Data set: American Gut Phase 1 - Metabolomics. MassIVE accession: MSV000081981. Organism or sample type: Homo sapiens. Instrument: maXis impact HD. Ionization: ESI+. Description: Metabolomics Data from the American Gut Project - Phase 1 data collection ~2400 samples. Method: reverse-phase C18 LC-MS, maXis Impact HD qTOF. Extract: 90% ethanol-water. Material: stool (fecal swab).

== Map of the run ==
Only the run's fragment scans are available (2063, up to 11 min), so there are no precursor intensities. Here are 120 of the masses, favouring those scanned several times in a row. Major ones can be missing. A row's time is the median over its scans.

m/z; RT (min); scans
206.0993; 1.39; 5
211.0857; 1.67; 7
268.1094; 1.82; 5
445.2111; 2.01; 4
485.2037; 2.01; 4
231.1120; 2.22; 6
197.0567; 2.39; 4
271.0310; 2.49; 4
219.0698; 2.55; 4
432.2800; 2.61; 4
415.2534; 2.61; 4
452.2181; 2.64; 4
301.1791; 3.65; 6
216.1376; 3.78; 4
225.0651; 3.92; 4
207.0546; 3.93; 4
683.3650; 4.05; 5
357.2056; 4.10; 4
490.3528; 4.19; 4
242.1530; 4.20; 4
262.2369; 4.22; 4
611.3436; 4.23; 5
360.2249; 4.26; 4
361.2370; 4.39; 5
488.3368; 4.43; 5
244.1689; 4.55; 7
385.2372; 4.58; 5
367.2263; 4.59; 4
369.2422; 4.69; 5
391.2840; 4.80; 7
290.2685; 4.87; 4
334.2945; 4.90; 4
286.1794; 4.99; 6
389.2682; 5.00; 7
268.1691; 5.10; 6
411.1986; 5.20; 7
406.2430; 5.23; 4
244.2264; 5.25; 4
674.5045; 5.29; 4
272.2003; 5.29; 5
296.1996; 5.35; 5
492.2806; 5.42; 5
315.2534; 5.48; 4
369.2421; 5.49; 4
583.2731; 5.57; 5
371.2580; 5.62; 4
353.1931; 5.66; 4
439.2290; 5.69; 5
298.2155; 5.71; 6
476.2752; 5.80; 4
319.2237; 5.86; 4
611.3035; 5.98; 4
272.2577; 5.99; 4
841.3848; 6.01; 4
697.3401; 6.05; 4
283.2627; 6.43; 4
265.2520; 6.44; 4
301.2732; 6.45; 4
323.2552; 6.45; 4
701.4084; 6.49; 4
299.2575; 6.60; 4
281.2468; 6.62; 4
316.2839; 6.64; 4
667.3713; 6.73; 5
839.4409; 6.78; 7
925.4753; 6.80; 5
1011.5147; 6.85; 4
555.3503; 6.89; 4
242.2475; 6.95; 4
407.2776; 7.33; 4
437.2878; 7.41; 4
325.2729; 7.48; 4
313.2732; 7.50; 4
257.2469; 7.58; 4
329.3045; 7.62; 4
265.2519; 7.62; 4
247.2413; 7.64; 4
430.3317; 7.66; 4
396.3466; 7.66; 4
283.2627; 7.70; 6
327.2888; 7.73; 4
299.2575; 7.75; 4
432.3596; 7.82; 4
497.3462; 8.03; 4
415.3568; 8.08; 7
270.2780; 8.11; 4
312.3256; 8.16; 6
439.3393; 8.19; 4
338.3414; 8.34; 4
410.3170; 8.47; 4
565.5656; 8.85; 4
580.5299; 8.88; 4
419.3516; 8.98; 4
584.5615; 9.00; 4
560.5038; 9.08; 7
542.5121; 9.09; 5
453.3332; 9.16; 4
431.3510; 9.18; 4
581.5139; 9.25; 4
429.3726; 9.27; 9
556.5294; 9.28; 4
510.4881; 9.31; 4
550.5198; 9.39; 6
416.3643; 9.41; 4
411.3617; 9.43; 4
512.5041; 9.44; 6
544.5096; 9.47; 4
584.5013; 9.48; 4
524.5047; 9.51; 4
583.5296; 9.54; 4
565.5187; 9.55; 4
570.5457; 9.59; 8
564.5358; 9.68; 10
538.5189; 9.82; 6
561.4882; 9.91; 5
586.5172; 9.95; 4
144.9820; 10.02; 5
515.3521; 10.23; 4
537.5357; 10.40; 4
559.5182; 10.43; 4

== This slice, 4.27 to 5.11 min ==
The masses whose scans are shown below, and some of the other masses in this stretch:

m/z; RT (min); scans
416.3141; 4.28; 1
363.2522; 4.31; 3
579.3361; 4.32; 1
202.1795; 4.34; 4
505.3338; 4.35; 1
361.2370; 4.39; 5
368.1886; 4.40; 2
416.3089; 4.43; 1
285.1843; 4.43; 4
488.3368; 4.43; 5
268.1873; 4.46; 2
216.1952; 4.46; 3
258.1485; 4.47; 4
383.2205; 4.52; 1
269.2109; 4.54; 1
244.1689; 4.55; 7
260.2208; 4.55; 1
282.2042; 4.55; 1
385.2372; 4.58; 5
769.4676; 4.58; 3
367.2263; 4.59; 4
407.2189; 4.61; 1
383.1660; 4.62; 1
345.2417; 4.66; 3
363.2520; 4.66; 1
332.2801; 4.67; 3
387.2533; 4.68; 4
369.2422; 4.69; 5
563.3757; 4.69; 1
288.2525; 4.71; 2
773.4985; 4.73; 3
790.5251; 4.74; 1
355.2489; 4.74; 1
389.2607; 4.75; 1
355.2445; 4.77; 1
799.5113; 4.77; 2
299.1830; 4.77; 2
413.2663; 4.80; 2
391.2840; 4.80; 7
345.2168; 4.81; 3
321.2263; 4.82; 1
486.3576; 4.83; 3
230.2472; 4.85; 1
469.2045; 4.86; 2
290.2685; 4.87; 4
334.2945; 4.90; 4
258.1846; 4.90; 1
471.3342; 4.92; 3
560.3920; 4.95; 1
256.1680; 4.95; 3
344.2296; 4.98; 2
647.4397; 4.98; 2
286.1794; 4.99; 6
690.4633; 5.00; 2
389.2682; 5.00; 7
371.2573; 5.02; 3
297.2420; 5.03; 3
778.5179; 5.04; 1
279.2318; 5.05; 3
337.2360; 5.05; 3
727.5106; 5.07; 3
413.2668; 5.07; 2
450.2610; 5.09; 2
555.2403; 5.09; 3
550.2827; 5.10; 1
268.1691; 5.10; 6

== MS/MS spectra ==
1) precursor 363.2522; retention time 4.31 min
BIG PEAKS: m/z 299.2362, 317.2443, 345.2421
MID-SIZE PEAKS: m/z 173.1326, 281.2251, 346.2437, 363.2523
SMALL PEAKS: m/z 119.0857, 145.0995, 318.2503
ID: Composition C22H35O4+; not identified further. A better scan would help confirm this.
Peak assignments: m/z 119.0857 C9H11+; m/z 173.1326 C13H17+; m/z 281.2251 C21H29+; m/z 299.2362 C21H31O+; m/z 345.2421 C22H33O3+; m/z 363.2523 C22H35O4+ (precursor)

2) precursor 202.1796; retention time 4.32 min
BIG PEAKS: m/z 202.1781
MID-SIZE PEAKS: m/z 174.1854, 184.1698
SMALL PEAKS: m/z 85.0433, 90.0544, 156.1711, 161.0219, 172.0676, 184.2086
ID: Likely formula C11H23NO2 ([M+H]+, ion C11H24NO2+).
Structure candidates for C11H23NO2 [M+H]+, most likely first: 11-aminoundecanoicacid, NCCCCCCCCCCC(=O)O 18%; none of these 82%
Peak assignments: m/z 90.0544 C3H8NO2+; m/z 174.1854 C10H24NO+; m/z 184.1698 C11H22NO+; m/z 202.1781 C11H24NO2+ (precursor)

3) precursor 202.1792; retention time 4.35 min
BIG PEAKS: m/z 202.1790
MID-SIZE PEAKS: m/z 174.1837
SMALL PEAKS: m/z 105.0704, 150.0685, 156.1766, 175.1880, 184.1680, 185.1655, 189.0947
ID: Composition C11H24NO2+; not identified further. A better scan would help confirm this.

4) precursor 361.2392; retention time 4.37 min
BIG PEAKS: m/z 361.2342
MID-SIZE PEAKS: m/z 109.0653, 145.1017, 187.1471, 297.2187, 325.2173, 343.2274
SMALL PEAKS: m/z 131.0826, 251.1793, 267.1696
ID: Mass differences fit H2O to 343.2274, 2 H2O to 325.2173.

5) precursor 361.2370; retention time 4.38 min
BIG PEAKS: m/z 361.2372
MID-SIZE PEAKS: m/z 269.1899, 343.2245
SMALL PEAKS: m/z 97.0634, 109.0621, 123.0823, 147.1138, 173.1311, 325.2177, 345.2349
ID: Likely formula C22H32O4 ([M+H]+, ion C22H33O4+).

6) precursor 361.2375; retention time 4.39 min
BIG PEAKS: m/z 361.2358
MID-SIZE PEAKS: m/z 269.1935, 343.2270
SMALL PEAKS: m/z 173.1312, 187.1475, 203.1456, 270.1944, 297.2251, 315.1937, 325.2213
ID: [M+H]+ of C22H32O4; best candidate, uncertain: 9alpha-hydroxy-3-oxo-23,24-bisnorchol-4-en-22-oate, CC(C(=O)O)C1CCC2C3CCC4=CC(=O)CCC4(C)C3(O)CCC12C.

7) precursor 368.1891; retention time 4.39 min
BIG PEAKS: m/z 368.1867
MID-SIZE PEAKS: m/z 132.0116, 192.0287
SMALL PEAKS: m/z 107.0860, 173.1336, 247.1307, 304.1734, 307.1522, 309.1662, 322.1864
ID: Tentative composition C19H30NO4S+. A better scan would help confirm this.

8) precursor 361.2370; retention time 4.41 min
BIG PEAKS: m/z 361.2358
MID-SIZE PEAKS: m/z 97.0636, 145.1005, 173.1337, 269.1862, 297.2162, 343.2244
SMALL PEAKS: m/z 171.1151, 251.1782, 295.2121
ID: Likely formula C22H32O4 ([M+H]+, ion C22H33O4+).

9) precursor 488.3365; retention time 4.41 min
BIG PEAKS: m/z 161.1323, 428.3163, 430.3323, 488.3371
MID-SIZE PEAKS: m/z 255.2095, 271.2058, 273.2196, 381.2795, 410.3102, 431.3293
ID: Likely formula C29H45NO5 ([M+H]+, ion C29H46NO5+). Likely class: Steroids and steroid derivatives.
Structure candidates for C29H45NO5 [M+H]+, most likely first: CC(=O)OC1CCC2(C)C(CCC3C2CCC2(C)C3CC3OC4(OCC(C)CC4=NO)C(C)C32)C1 16%; CC(=O)OC1CCC2(C)C(CCC3C2CCC2(C)C3CC3OC4(CC(C)CO4)C(=NO)C(C)C32)C1 5%; none of these 79%
Peak assignments: m/z 161.1323 C12H17+; m/z 255.2095 C19H27+; m/z 271.2058 C19H27O+; m/z 273.2196 C19H29O+; m/z 381.2795 C26H37O2+; m/z 428.3163 C27H42NO3+; m/z 430.3323 C27H44NO3+; m/z 488.3371 C29H46NO5+ (precursor)

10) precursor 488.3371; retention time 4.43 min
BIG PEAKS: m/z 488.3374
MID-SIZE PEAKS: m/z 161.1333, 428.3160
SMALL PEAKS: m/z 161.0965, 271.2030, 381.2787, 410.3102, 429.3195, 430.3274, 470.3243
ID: Composition C29H46NO5+; not identified further. A better scan would help confirm this.
Peak assignments: m/z 161.0965 C11H13O+; m/z 381.2787 C26H37O2+; m/z 428.3160 C27H42NO3+; m/z 470.3243 C29H44NO4+; m/z 488.3374 C29H46NO5+ (precursor)

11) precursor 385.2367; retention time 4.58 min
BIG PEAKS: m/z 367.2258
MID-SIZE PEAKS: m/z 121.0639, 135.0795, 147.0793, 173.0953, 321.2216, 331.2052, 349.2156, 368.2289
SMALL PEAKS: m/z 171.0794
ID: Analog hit: 3-alpha-7-beta-12-keto | CC(CCC(=O)O)C1CCC2C3C(O)CC4CC(O)CCC4(C)C3CC(=O)C12C | [M+H-2H2O]+ | delta +13.9793 | +O -H2. That gives C24H33O4+. The link is tentative.
Peak assignments: m/z 121.0639 C8H9O+; m/z 135.0795 C9H11O+; m/z 147.0793 C10H11O+; m/z 171.0794 C12H11O+; m/z 173.0953 C12H13O+; m/z 321.2216 C23H29O+; m/z 331.2052 C24H27O+; m/z 349.2156 C24H29O2+; m/z 367.2258 C24H31O3+

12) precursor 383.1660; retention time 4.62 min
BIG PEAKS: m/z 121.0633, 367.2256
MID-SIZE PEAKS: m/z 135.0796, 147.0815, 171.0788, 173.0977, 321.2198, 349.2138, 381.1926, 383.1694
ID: Likely formula C17H28O8 ([M+Na]+, ion C17H28NaO8+).

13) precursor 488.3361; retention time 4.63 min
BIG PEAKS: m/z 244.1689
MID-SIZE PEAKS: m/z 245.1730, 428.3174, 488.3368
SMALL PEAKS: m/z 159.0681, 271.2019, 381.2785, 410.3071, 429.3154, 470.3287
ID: Tentative composition C29H46NO5+. A better scan would help confirm this.
Peak assignments: m/z 244.1689 C16H22NO+; m/z 381.2785 C26H37O2+; m/z 488.3368 C29H46NO5+ (precursor)

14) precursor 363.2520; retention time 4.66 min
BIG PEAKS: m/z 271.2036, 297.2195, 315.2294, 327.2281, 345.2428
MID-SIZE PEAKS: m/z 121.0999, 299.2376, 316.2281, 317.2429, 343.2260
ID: Composition C22H35O4+; not identified further.

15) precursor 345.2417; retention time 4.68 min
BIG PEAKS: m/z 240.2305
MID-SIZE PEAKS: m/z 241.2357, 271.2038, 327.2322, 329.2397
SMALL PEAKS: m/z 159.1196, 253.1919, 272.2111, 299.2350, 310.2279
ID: Composition C22H33O3+; not identified further. Some main peaks are unassigned, so the spectrum may be mixed.

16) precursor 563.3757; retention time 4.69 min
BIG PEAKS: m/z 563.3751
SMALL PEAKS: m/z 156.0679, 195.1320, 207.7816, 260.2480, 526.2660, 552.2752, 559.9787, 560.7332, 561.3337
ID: Tentative composition C27H56NaO10+. Another ion of the same compound would help confirm this.

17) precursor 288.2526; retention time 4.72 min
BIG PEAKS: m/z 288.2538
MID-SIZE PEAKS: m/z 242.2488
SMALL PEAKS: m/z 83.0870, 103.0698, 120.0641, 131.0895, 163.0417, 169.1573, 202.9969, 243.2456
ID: Composition C16H34NO3+; not identified further.

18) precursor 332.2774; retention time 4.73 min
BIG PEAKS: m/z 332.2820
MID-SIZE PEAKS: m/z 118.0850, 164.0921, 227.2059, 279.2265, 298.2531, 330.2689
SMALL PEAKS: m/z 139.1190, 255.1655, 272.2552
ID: Mass differences fit C2H4O2 to 272.2552.

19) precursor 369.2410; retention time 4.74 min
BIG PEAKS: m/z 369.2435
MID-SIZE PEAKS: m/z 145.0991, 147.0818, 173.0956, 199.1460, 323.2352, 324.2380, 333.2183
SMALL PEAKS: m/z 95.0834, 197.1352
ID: Mass differences fit 2 H2O to 333.2183, CH2O2 to 323.2352.

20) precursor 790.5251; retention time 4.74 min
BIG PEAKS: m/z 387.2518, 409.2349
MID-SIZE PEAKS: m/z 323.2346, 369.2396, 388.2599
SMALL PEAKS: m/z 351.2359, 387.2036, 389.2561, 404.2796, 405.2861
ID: Tentative composition C48H72NO8+. Another ion of the same compound would help confirm this.
Peak assignments: m/z 323.2346 C23H31O+; m/z 351.2359 C17H35O7+; m/z 369.2396 C24H33O3+; m/z 387.2518 C24H35O4+; m/z 388.2599 C24H36O4+•; m/z 404.2796 C24H38NO4+; m/z 405.2861 C24H39NO4+•; m/z 409.2349 C26H33O4+

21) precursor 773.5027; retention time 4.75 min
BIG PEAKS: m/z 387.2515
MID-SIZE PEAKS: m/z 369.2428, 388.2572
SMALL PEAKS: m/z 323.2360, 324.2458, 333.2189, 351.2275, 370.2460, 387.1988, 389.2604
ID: Composition C48H69O8+; not identified further.
Peak assignments: m/z 323.2360 C23H31O+; m/z 333.2189 C24H29O+; m/z 369.2428 C24H33O3+; m/z 387.2515 C24H35O4+

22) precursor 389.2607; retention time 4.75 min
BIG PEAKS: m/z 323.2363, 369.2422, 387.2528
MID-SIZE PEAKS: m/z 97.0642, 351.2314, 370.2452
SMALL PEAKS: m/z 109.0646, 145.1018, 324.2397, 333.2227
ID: Small ions: 109.0646 C7H9O+.

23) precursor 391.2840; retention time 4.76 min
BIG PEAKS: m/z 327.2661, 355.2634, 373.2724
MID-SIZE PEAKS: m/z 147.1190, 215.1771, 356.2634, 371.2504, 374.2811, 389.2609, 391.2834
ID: Level 3: C24H38O4 | [M+H]+ | 12-Ketolithocholic acid or isomer | CC(CCC(=O)O)C1CCC2C3CCC4CC(O)CCC4(C)C3CC(=O)C12C.
Peak assignments: m/z 327.2661 C23H35O+; m/z 355.2634 C24H35O2+; m/z 373.2724 C24H37O3+; m/z 391.2834 C24H39O4+ (precursor)

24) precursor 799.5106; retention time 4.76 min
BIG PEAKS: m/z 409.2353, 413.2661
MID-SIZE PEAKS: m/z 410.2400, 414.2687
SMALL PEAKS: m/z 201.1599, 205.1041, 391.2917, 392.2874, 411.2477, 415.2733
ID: Tentative composition C48H72NaO8+. Likely class: Steroids and steroid derivatives.

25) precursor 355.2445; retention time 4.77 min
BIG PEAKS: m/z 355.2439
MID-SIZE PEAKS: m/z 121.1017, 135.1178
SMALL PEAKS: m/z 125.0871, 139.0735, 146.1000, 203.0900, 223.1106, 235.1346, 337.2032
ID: Tentative composition C18H36NaO5+. Another ion of the same compound would help confirm this.

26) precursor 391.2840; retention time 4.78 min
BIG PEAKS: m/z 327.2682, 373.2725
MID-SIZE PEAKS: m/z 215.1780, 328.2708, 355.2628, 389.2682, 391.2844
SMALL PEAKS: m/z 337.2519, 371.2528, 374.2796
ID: Tentative: 12-Ketolithocholic acid (C24H38O4, [M+H]+), C1(C(C)CCC(=O)O)CCC2C3CCC4CC(O)CCC4(C)C3CC(=O)C12C, or a close isomer.
Peak assignments: m/z 215.1780 C16H23+; m/z 327.2682 C23H35O+; m/z 337.2519 C24H33O+; m/z 355.2628 C24H35O2+; m/z 373.2725 C24H37O3+; m/z 391.2844 C24H39O4+ (precursor)

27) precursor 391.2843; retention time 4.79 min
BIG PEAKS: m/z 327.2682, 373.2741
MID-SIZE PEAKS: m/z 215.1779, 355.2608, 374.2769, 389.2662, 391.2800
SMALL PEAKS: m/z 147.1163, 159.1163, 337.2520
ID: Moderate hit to 12-Ketolithocholic acid, CC(CCC(=O)O)C1CCC2C3CCC4CC(O)CCC4(C)C3CC(=O)C12C; C24H38O4 as [M+H]+. The formula is firmer than the structure. Compound class: Steroids and steroid derivatives.
Peak assignments: m/z 147.1163 C11H15+; m/z 159.1163 C12H15+; m/z 215.1779 C16H23+; m/z 327.2682 C23H35O+; m/z 337.2520 C24H33O+; m/z 355.2608 C24H35O2+; m/z 373.2741 C24H37O3+; m/z 391.2800 C24H39O4+ (precursor)

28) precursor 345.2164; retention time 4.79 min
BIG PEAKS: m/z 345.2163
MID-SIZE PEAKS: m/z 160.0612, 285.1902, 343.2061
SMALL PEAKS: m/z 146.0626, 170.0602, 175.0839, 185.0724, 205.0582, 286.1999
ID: Tentative composition C20H29N2O3+. A better scan would help confirm this. Some main peaks are unassigned, so the spectrum may be mixed.

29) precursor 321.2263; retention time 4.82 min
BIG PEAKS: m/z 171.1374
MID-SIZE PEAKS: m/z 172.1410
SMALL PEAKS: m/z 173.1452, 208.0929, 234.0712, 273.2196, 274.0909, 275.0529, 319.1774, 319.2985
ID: Likely 2-[2-[2-(2-hydroxyethoxy)ethoxy]ethoxy]ethyl octanoate, CCCCCCCC(=O)OCCOCCOCCOCCO (C16H32O6, [M+H]+). Likely class: Fatty Acyls. A better scan would help confirm this.
Structure candidates for C16H32O6 [M+H]+, most likely first: 2-[2-[2-(2-hydroxyethoxy)ethoxy]ethoxy]ethyl octanoate, CCCCCCCC(=O)OCCOCCOCCOCCO 74%; none of these 26%
Peak assignments: m/z 171.1374 C10H19O2+

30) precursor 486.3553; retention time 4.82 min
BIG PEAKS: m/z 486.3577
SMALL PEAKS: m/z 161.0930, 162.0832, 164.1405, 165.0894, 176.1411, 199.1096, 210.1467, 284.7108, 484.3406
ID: Tentative composition C30H48NO4+. A better scan would help confirm this.

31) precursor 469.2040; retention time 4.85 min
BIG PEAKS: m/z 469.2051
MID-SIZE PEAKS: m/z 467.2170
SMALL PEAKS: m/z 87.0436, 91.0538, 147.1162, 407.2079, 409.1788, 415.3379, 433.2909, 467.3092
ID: Tentative composition C21H34NaO10+. A better scan would help confirm this.

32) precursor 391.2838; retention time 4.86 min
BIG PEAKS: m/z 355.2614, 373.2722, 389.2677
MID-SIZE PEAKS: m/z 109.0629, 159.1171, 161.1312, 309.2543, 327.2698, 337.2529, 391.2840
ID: Composition C24H39O4+; not identified further.
Peak assignments: m/z 159.1171 C12H15+; m/z 161.1312 C12H17+; m/z 337.2529 C24H33O+; m/z 355.2614 C24H35O2+; m/z 373.2722 C24H37O3+; m/z 391.2840 C24H39O4+ (precursor)

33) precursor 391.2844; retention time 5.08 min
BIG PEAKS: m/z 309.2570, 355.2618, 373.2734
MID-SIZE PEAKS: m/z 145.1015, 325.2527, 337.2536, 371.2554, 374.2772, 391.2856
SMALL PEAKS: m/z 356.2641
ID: C24H38O4, [M+H]+: 12-Ketolithocholic acid or an isomer (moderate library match). CC(CCC(=O)O)C1CCC2C3CCC4CC(O)CCC4(C)C3CC(=O)C12C.
Peak assignments: m/z 145.1015 C11H13+; m/z 309.2570 C23H33+; m/z 355.2618 C24H35O2+; m/z 373.2734 C24H37O3+; m/z 391.2856 C24H39O4+ (precursor)

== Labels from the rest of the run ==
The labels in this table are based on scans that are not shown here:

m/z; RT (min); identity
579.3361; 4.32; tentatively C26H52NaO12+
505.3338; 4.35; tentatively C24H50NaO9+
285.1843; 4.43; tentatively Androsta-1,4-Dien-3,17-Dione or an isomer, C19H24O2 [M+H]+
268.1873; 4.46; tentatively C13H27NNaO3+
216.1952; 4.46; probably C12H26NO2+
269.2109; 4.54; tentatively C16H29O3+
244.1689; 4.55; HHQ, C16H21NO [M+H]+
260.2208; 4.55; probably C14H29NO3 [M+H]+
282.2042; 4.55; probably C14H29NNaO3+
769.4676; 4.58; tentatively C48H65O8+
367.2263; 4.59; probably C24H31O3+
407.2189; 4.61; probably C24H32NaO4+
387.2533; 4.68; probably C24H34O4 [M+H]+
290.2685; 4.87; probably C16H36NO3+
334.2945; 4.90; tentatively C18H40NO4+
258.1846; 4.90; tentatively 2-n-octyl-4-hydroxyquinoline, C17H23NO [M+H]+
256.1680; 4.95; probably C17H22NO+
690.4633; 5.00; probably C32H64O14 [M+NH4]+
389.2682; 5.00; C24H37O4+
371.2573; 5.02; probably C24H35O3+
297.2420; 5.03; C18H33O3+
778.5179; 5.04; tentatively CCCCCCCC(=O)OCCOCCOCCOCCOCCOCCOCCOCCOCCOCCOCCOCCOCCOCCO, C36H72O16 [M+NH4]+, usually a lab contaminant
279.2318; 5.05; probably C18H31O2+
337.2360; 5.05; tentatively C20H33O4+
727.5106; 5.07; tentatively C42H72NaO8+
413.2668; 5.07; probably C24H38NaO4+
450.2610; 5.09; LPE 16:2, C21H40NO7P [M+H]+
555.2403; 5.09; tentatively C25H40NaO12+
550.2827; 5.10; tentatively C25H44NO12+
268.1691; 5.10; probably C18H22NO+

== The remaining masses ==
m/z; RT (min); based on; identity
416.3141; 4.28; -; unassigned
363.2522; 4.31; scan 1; probably C22H35O4+
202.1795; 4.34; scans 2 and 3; probably C11H23NO2 [M+H]+
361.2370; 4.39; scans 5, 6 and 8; tentatively 9alpha-hydroxy-3-oxo-23,24-bisnorchol-4-en-22-oate, C22H32O4 [M+H]+
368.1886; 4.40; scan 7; tentatively C19H30NO4S+
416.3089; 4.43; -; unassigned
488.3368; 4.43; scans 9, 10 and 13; probably C29H45NO5 [M+H]+
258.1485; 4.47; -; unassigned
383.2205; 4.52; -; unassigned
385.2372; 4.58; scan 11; C24H33O4+
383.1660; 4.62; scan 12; probably C17H28O8 [M+Na]+
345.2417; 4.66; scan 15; probably C22H33O3+ (the spectrum may be mixed)
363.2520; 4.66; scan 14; probably C22H35O4+
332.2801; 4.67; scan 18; unassigned
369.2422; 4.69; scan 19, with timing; probably [M+H-H2O]+ of the molecule that gives 387.2533 (C24H34O4)
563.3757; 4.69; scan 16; tentatively C27H56NaO10+
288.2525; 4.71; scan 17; probably C16H34NO3+
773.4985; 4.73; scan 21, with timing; probably [2M+H]+ of the molecule that gives 387.2533 (C24H34O4)
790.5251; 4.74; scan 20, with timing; probably [2M+NH4]+ of the molecule that gives 387.2533 (C24H34O4)
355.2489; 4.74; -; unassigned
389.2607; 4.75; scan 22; unassigned
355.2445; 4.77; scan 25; tentatively C18H36NaO5+
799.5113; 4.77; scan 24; tentatively C48H72NaO8+
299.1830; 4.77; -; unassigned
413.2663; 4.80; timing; probably [M+Na]+ of the molecule that gives 391.2840 (tentatively 12-Ketolithocholic acid or an isomer)
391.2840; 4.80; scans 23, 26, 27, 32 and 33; tentatively 12-Ketolithocholic acid or an isomer, C24H38O4 [M+H]+
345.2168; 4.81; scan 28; tentatively C20H29N2O3+ (the spectrum may be mixed)
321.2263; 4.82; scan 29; likely 2-[2-[2-(2-hydroxyethoxy)ethoxy]ethoxy]ethyl octanoate, C16H32O6 [M+H]+, usually a lab contaminant
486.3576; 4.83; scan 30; tentatively C30H48NO4+
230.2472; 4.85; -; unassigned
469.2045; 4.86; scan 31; tentatively C21H34NaO10+
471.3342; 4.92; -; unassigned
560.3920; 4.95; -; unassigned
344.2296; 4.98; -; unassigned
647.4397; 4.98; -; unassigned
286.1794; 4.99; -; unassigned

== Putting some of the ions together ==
- At 4.68 min, 4 masses probably come from one molecule, C24H34O4: 387.2533 [M+H]+, 369.2422 [M+H-H2O]+, 773.4985 [2M+H]+ and 790.5251 [2M+NH4]+.
- At 4.80 min, 2 masses probably come from one molecule, tentatively 12-Ketolithocholic acid or an isomer (C24H38O4): 391.2840 [M+H]+ and 413.2663 [M+Na]+.